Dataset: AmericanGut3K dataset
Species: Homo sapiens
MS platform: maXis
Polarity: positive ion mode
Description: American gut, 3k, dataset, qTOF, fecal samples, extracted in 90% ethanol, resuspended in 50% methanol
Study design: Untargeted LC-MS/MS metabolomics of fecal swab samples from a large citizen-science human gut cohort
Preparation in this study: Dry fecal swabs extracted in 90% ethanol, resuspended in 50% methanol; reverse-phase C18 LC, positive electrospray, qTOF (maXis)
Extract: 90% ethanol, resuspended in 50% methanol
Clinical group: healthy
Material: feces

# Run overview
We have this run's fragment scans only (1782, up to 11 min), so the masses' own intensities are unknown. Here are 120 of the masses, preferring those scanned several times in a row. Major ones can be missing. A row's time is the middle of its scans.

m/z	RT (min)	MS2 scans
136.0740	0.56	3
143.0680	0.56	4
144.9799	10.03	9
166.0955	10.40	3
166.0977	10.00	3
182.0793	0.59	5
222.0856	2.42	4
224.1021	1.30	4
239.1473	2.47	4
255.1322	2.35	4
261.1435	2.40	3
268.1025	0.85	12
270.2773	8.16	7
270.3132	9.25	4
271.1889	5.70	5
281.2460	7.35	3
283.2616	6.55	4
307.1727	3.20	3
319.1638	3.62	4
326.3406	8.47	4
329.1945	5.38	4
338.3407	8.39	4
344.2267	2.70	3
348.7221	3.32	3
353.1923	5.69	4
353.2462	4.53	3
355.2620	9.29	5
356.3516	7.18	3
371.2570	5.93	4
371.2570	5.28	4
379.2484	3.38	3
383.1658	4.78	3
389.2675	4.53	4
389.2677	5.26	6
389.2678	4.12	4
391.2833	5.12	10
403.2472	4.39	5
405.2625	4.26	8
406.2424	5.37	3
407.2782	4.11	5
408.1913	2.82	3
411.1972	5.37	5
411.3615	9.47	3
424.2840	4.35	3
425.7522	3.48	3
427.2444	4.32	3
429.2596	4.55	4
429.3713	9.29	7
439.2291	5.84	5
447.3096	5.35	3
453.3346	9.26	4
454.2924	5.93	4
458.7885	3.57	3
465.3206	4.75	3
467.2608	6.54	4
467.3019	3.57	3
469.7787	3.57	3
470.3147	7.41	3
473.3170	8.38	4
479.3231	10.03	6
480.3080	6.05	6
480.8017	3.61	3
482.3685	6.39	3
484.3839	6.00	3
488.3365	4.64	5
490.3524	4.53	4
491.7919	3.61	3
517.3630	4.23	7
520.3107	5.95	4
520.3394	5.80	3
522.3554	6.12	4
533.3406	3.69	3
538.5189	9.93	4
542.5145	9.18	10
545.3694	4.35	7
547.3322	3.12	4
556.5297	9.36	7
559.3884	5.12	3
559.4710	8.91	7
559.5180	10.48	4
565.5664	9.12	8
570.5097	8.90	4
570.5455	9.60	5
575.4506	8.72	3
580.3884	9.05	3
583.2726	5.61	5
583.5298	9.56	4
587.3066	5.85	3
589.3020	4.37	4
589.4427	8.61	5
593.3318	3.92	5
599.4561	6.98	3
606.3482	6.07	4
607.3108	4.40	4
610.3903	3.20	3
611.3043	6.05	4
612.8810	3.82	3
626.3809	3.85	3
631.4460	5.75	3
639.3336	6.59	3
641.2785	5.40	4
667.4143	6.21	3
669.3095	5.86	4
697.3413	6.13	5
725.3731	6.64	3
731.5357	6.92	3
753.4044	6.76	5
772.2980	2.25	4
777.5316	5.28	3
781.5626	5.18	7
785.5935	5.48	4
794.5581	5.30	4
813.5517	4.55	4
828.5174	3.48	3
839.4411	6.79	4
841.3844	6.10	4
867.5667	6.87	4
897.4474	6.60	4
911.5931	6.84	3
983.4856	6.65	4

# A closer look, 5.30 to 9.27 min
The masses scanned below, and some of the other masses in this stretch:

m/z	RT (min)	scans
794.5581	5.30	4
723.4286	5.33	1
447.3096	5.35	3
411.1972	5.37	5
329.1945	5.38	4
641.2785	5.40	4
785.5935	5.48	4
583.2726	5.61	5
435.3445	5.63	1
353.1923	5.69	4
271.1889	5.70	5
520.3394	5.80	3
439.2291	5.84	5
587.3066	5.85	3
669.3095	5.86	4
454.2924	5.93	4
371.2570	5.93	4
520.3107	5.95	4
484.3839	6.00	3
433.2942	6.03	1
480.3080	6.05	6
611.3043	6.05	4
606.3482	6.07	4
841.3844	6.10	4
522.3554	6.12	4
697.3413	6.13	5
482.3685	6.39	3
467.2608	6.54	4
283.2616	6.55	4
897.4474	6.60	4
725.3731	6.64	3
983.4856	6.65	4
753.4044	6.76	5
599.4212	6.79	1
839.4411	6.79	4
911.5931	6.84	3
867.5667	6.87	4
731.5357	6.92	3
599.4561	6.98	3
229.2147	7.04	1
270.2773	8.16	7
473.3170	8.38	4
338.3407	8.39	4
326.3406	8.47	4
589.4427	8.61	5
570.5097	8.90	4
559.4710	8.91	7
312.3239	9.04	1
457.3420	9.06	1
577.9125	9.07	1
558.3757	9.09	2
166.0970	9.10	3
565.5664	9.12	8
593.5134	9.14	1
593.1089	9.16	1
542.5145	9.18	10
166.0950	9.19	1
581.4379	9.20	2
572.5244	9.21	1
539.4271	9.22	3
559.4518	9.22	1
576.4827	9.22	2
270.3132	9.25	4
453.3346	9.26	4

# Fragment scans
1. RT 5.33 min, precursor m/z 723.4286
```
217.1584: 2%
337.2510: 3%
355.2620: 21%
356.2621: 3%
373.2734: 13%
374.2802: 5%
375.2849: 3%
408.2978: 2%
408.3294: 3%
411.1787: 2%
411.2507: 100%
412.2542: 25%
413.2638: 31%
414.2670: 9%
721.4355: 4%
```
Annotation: No confident formula. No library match.

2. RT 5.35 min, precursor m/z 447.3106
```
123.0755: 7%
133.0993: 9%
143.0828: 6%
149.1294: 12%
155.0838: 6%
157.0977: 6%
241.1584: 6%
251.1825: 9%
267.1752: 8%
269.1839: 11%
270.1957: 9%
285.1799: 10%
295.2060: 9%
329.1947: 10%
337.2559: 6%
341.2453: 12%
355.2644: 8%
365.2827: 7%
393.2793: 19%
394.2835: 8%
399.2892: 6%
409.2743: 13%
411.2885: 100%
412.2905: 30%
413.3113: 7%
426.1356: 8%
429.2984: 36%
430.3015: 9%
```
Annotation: Ion formula C27H43O5+; adduct and structure open. Confidence 0.98.
Chance of each structure for C27H42O5 [M+H]+:
  CC(CCC(=O)O)C1CCC2(C)C3C(=O)CC4C(C)(C)C(O)CCC4(C)C3C(=O)CC12C: 0.32
  something else: 0.68
Peak formulas, by exact mass:
  m/z 429.2984 C27H41O4+ loss of H2O
  m/z 411.2885 C27H39O3+ loss of 2 H2O
  m/z 399.2892 C26H39O3+ loss of CH4O2
  m/z 393.2793 C27H37O2+ loss of 3 H2O
  m/z 365.2827 C26H37O+
  m/z 341.2453 C23H33O2+
  m/z 285.1799 C19H25O2+
  m/z 251.1825 C12H27O5+
  m/z 241.1584 C17H21O+
  m/z 155.0838 C12H11+
  m/z 143.0828 C11H11+
  m/z 133.0993 C10H13+

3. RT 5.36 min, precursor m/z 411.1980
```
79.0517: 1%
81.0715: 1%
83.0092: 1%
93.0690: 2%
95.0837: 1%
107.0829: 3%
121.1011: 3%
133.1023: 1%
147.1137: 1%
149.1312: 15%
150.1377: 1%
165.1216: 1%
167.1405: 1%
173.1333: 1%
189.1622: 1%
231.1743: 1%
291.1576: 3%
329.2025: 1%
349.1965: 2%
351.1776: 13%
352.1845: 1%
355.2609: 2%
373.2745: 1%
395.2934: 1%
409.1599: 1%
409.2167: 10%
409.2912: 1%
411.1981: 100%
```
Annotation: C19H32NaO8+; most likely C19H32O8 as [M+Na]+. No structure assigned. Confidence 0.96. Class: Carboxylic acids and derivatives.
Peak formulas, by exact mass:
  m/z 411.1981 precursor
  m/z 349.1965 C18H30NaO5+ loss of CH2O3
  m/z 291.1576 C17H23O4+
  m/z 231.1743 C16H23O+
  m/z 189.1622 C14H21+
  m/z 149.1312 C11H17+
  m/z 121.1011 C9H13+
  m/z 93.0690 C7H9+
  m/z 83.0092 C2H4NaO2+

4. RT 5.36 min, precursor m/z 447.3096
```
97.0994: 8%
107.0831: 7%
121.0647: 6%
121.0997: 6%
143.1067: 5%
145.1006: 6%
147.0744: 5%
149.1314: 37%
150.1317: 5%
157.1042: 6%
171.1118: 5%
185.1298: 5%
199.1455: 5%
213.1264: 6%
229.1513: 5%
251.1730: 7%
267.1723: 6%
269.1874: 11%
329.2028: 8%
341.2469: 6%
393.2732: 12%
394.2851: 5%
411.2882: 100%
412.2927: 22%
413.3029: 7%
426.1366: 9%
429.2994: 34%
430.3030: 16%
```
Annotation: Ion formula C27H43O5+; adduct and structure open. Confidence 0.95.
Peak formulas, by exact mass:
  m/z 429.2994 C27H41O4+ loss of H2O
  m/z 411.2882 C27H39O3+ loss of 2 H2O
  m/z 393.2732 C27H37O2+ loss of 3 H2O
  m/z 341.2469 C23H33O2+
  m/z 269.1874 C19H25O+
  m/z 213.1264 C15H17O+
  m/z 199.1455 C15H19+
  m/z 185.1298 C14H17+
  m/z 149.1314 C11H17+
  m/z 145.1006 C11H13+
  m/z 143.1067 C8H15O2+
  m/z 121.0997 C9H13+
  m/z 121.0647 C8H9O+
  m/z 107.0831 C8H11+
  m/z 97.0994 C7H13+

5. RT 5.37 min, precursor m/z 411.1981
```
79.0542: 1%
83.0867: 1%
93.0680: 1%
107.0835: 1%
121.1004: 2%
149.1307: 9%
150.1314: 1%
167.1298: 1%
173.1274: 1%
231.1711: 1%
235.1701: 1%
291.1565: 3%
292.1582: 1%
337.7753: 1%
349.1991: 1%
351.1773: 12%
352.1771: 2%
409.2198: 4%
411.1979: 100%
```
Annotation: C19H32NaO8+; most likely C19H32O8 as [M+Na]+. No structure assigned. Confidence 0.98. Class: Carboxylic acids and derivatives.
Peak formulas, by exact mass:
  m/z 411.1979 precursor
  m/z 349.1991 C18H30NaO5+ loss of CH2O3
  m/z 149.1307 C11H17+
  m/z 121.1004 C9H13+
  m/z 79.0542 C6H7+

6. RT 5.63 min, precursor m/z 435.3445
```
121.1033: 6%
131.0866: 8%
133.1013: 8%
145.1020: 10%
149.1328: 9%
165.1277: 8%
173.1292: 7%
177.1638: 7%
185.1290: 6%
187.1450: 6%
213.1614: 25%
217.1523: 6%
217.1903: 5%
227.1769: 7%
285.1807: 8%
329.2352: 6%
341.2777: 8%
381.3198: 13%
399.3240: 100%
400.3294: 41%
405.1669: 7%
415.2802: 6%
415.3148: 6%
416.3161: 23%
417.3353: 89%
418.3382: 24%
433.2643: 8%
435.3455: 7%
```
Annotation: Ion formula C27H47O4+; adduct and structure open. Confidence 0.98.
Peak formulas, by exact mass:
  m/z 435.3455 precursor
  m/z 417.3353 C27H45O3+ loss of H2O
  m/z 399.3240 C27H43O2+ loss of 2 H2O
  m/z 341.2777 C24H37O+
  m/z 227.1769 C17H23+
  m/z 213.1614 C16H21+
  m/z 187.1450 C14H19+
  m/z 177.1638 C13H21+
  m/z 149.1328 C11H17+
  m/z 133.1013 C10H13+

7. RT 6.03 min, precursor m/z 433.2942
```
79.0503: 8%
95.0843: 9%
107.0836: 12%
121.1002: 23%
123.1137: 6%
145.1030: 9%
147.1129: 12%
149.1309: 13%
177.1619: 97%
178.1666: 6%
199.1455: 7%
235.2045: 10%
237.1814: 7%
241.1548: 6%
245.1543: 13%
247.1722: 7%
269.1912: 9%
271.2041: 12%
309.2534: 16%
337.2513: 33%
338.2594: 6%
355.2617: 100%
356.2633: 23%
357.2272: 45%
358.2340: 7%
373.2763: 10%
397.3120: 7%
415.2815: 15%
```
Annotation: Ion formula C26H41O5+; adduct and structure open. Confidence 0.96.
Peak formulas, by exact mass:
  m/z 415.2815 C26H39O4+ loss of H2O
  m/z 355.2617 C24H35O2+ loss of C2H6O3
  m/z 337.2513 C24H33O+
  m/z 309.2534 C23H33+
  m/z 271.2041 C19H27O+
  m/z 241.1548 C17H21O+
  m/z 237.1814 C15H25O2+
  m/z 235.2045 C16H27O+
  m/z 199.1455 C15H19+
  m/z 177.1619 C13H21+
  m/z 149.1309 C11H17+
  m/z 121.1002 C9H13+
  m/z 107.0836 C8H11+
  m/z 95.0843 C7H11+

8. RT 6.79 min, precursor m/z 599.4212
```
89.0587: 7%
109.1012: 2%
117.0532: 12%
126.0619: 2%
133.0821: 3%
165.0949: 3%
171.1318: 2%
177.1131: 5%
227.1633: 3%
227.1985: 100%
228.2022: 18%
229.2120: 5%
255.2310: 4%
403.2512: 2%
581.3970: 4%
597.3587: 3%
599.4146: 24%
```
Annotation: Small ions: 117.0532 C5H9O3+, 89.0587 C4H9O2+. No confident formula. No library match.

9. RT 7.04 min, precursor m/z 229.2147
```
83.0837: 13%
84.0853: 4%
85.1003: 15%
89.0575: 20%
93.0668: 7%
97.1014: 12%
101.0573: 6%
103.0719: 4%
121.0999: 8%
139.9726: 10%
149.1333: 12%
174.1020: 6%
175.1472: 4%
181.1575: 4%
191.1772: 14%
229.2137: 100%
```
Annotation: Ion formula C14H29O2+; adduct and structure open. Confidence 0.92. Class: Fatty Acyls.
Peak formulas, by exact mass:
  m/z 229.2137 precursor
  m/z 181.1575 C12H21O+
  m/z 121.0999 C9H13+
  m/z 101.0573 C5H9O2+
  m/z 97.1014 C7H13+
  m/z 85.1003 C6H13+
  m/z 83.0837 C6H11+

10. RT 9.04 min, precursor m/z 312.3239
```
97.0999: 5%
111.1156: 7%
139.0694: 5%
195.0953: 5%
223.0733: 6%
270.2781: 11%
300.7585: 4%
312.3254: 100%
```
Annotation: Ion formula C20H42NO+; adduct and structure open. A better scan would help confirm this. Confidence 0.92.
Chance of each structure for C20H41NO [M+H]+:
  1-aminoicos-12-en-4-ol, CCCCCCCC=CCCCCCCCC(O)CCCN: 0.09
  1-aminoicos-11-en-2-ol, CCCCCCCCC=CCCCCCCCCC(O)CN: 0.04
  2-[[(Z)-octadec-9-enyl]amino]ethanol, CCCCCCCCC=CCCCCCCCCNCCO: 0.03
  something else: 0.84
Peak formulas, by exact mass:
  m/z 312.3254 precursor
  m/z 270.2781 C17H36NO+ loss of C3H6
  m/z 111.1156 C8H15+
  m/z 97.0999 C7H13+

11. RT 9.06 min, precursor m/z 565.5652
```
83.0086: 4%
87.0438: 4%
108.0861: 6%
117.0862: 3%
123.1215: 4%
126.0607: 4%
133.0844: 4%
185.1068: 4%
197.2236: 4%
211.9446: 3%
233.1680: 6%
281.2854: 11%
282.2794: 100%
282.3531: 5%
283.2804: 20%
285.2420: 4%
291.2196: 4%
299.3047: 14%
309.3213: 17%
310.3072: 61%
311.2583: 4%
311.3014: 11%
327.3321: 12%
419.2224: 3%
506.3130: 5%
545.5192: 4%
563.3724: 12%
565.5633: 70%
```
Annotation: Best ion formula, uncertain: C36H73N2O2+. Confidence 0.56.
Chance of each structure for C36H72N2O2 [M+H]+:
  N-[2-(hexadecanoylamino)ethyl]octadecanamide, CCCCCCCCCCCCCCCCCC(=O)NCCNC(=O)CCCCCCCCCCCCCCC: 0.32
  N-[4-(hexadecanoylamino)butyl]hexadecanamide, CCCCCCCCCCCCCCCC(=O)NCCCCNC(=O)CCCCCCCCCCCCCCC: 0.05
  something else: 0.63
Peak formulas, by exact mass:
  m/z 565.5633 precursor
  m/z 327.3321 C20H43N2O+
  m/z 311.3014 C19H39N2O+
  m/z 310.3072 C20H40NO+
  m/z 309.3213 C20H41N2+
  m/z 299.3047 C18H39N2O+
  m/z 282.2794 C18H36NO+
  m/z 87.0438 C4H7O2+

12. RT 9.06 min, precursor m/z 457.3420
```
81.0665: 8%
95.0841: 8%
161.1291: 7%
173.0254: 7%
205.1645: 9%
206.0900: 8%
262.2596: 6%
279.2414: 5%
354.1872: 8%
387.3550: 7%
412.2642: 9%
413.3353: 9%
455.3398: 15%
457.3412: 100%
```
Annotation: Best ion formula, uncertain: C28H45N2O3+. A better scan would help confirm this.

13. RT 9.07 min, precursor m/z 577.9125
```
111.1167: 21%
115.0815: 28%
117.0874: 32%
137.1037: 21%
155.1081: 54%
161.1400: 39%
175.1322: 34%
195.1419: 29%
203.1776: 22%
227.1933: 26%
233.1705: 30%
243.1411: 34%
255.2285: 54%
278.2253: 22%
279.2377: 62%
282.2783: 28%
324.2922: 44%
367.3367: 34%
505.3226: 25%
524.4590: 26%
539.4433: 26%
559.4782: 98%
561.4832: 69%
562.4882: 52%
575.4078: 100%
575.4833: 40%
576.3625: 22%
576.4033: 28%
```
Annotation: Small ions: 161.1400 C6H17N4O+, 111.1167 C8H15+. No confident formula. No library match.

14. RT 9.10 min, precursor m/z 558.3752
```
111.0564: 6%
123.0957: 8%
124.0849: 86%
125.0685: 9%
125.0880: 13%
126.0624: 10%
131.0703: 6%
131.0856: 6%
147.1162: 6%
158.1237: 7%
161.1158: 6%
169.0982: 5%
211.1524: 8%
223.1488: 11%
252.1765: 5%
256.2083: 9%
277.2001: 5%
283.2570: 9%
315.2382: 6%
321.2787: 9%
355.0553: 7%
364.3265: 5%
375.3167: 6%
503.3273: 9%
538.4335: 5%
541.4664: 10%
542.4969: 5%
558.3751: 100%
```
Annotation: Small ions: 147.1162 C11H15+. No confident formula. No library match.

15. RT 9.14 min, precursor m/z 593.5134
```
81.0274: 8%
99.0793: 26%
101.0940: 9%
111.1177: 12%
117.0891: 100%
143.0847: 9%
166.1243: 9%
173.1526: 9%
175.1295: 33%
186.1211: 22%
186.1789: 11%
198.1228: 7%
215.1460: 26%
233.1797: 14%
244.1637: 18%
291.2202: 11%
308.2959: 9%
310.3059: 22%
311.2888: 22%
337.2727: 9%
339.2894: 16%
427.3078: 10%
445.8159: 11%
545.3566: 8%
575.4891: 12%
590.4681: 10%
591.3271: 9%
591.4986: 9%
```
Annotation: Best ion formula, uncertain: C37H69O5+. Confidence 0.55.
Peak formulas, by exact mass:
  m/z 339.2894 C21H39O3+
  m/z 337.2727 C21H37O3+
  m/z 311.2888 C20H39O2+
  m/z 173.1526 C10H21O2+
  m/z 143.0847 C11H11+
  m/z 117.0891 C6H13O2+
  m/z 101.0940 C6H13O+
  m/z 99.0793 C6H11O+

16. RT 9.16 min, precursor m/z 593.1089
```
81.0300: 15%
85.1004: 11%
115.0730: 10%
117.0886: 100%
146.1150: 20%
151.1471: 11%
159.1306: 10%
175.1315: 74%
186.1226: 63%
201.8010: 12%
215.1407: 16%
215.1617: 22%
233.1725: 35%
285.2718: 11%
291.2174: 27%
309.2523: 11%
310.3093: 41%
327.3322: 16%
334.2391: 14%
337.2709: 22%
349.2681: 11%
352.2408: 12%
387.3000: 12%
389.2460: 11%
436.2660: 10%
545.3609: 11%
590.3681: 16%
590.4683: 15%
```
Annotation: Small ions: 151.1471 C11H19+, 85.1004 C6H13+. No confident formula. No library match.

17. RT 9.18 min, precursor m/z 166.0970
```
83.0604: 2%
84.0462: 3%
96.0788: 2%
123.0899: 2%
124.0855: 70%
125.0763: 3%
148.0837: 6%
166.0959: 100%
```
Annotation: C8H12N3O+; most likely C8H11N3O as [M+H]+. No structure assigned. Confidence 0.90.
Chance of each structure for C8H11N3O [M+H]+:
  CC(=O)Nc1ccc(C)c(N)n1 (in silico): 0.08
  CC(=O)Nc1cc(C)cc(N)n1 (in silico): 0.04
  CC(=O)Nc1nc(N)ccc1C (in silico): 0.03
  something else: 0.85
Peak formulas, by exact mass:
  m/z 166.0959 precursor
  m/z 124.0855 C6H10N3+ loss of C2H2O

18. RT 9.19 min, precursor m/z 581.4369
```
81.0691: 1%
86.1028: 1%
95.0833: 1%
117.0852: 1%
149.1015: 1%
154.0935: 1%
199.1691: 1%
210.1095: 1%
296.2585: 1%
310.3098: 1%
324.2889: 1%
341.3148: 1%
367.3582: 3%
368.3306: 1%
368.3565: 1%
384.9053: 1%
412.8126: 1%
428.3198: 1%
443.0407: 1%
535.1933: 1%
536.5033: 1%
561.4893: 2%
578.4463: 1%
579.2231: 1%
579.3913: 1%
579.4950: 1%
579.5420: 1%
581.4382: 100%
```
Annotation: Best ion formula, uncertain: C32H62NaO7+. A better scan would help confirm this.

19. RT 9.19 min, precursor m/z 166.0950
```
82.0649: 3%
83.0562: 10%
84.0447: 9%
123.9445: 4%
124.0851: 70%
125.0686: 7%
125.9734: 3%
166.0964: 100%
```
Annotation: C8H12N3O+; most likely C8H11N3O as [M+H]+. No structure assigned. Confidence 0.89.
Chance of each structure for C8H11N3O [M+H]+:
  CC(=O)Nc1ccc(C)c(N)n1 (in silico): 0.08
  CC(=O)Nc1cc(C)cc(N)n1 (in silico): 0.04
  CC(=O)Nc1nc(N)ccc1C (in silico): 0.03
  something else: 0.85
Peak formulas, by exact mass:
  m/z 166.0964 precursor
  m/z 125.0686 C6H9N2O+ loss of C2H3N
  m/z 124.0851 C6H10N3+ loss of C2H2O
  m/z 84.0447 C4H6NO+ loss of C4H6N2
  m/z 82.0649 C5H8N+ loss of C3H4N2O

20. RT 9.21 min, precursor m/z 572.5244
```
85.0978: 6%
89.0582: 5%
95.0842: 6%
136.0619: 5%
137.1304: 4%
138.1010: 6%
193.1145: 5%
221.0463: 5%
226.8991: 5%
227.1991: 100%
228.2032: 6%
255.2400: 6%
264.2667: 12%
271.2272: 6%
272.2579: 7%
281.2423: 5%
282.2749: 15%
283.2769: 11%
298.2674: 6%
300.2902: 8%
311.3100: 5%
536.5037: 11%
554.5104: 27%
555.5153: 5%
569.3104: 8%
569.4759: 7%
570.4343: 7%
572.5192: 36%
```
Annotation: Best ion formula, uncertain: C34H70NO5+. Confidence 0.85.
Peak formulas, by exact mass:
  m/z 572.5192 precursor
  m/z 554.5104 C34H68NO4+ loss of H2O
  m/z 536.5037 C34H66NO3+ loss of 2 H2O
  m/z 300.2902 C18H38NO2+
  m/z 282.2749 C18H36NO+
  m/z 281.2423 C18H33O2+
  m/z 272.2579 C16H34NO2+
  m/z 264.2667 C18H34N+
  m/z 227.1991 C14H27O2+
  m/z 137.1304 C10H17+
  m/z 95.0842 C7H11+

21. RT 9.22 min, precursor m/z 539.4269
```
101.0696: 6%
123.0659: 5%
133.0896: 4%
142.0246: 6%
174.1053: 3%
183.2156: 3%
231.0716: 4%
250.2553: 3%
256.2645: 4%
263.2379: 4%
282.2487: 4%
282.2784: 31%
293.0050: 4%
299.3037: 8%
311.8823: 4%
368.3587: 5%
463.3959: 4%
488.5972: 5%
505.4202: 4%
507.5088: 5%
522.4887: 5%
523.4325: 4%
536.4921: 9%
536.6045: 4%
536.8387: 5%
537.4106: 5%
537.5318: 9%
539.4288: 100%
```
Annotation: Best ion formula, uncertain: C32H59O6+. The call may need more than this one scan.

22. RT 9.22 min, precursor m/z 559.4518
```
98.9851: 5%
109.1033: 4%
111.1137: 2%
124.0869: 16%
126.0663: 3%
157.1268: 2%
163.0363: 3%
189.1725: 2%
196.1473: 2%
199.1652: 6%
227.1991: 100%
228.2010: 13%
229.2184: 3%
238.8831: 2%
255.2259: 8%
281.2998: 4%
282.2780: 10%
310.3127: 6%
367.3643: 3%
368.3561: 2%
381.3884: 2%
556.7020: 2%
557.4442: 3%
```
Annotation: Ion formula C32H63O7+; adduct and structure open. A better scan would help confirm this. Confidence 0.92.
Chance of each structure for C32H62O7 [M+H]+:
  CCCCCCCCCCCC(=O)OCCOCCOCCOCCOC(=O)CCCCCCCCCCC: 0.17
  something else: 0.83
Peak formulas, by exact mass:
  m/z 227.1991 C14H27O2+

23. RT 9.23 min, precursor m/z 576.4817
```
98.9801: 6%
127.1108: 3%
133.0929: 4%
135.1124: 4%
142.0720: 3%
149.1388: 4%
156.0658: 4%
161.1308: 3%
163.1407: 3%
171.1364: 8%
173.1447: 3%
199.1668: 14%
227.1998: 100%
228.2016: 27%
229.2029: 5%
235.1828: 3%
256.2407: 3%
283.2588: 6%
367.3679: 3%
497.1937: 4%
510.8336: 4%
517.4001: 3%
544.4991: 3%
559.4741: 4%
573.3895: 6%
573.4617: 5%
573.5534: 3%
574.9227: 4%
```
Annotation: Best ion formula, uncertain: C32H66NO7+. A better scan would help confirm this. Confidence 0.79.
Peak formulas, by exact mass:
  m/z 283.2588 C18H35O2+
  m/z 227.1998 C14H27O2+
  m/z 199.1668 C12H23O2+
  m/z 171.1364 C10H19O2+

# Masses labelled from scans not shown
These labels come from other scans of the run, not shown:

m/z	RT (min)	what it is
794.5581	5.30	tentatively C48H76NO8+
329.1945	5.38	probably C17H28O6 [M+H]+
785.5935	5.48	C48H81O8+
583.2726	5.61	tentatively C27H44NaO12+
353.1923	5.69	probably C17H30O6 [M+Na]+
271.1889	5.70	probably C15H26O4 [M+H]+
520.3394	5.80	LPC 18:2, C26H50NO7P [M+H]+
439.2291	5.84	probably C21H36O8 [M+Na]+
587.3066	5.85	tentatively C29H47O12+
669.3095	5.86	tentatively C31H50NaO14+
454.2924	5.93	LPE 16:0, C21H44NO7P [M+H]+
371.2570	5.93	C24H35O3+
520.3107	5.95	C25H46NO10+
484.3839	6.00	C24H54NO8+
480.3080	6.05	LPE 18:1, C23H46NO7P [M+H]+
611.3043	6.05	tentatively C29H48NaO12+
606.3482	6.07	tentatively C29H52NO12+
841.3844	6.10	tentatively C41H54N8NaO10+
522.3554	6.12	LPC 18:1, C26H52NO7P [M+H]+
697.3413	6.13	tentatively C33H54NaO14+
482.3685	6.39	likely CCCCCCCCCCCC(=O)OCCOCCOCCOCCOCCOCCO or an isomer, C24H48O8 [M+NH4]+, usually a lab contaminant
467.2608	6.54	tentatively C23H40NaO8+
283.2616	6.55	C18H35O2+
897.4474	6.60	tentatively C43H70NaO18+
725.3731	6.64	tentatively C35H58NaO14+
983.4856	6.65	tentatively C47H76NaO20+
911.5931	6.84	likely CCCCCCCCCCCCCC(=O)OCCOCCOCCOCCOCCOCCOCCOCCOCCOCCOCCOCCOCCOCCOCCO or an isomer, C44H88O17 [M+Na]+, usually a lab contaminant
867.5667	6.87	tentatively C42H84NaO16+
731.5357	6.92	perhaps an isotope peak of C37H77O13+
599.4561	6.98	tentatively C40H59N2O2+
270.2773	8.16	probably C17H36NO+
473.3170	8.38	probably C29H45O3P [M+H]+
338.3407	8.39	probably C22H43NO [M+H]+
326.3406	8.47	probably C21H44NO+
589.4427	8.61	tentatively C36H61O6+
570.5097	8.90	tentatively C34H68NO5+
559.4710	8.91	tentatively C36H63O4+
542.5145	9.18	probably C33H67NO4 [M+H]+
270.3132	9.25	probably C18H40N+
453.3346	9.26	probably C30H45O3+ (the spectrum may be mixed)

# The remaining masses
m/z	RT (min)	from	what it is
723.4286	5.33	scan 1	no label
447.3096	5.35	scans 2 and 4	C27H43O5+
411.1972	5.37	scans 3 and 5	probably C19H32O8 [M+Na]+
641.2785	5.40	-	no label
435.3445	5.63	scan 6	C27H47O4+
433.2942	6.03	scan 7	C26H41O5+
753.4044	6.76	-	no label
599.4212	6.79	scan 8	no label
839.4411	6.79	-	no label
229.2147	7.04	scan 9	C14H29O2+
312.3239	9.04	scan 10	probably C20H42NO+
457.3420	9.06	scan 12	tentatively C28H45N2O3+
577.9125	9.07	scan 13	no label
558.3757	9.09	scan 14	no label
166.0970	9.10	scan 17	probably C8H11N3O [M+H]+
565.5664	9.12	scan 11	tentatively C36H73N2O2+
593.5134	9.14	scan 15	tentatively C37H69O5+
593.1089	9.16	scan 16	no label
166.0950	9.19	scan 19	probably C8H11N3O [M+H]+
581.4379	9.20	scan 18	tentatively C32H62NaO7+
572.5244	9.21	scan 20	tentatively C34H70NO5+
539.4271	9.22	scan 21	tentatively C32H59O6+
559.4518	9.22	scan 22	probably C32H63O7+
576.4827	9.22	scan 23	tentatively C32H66NO7+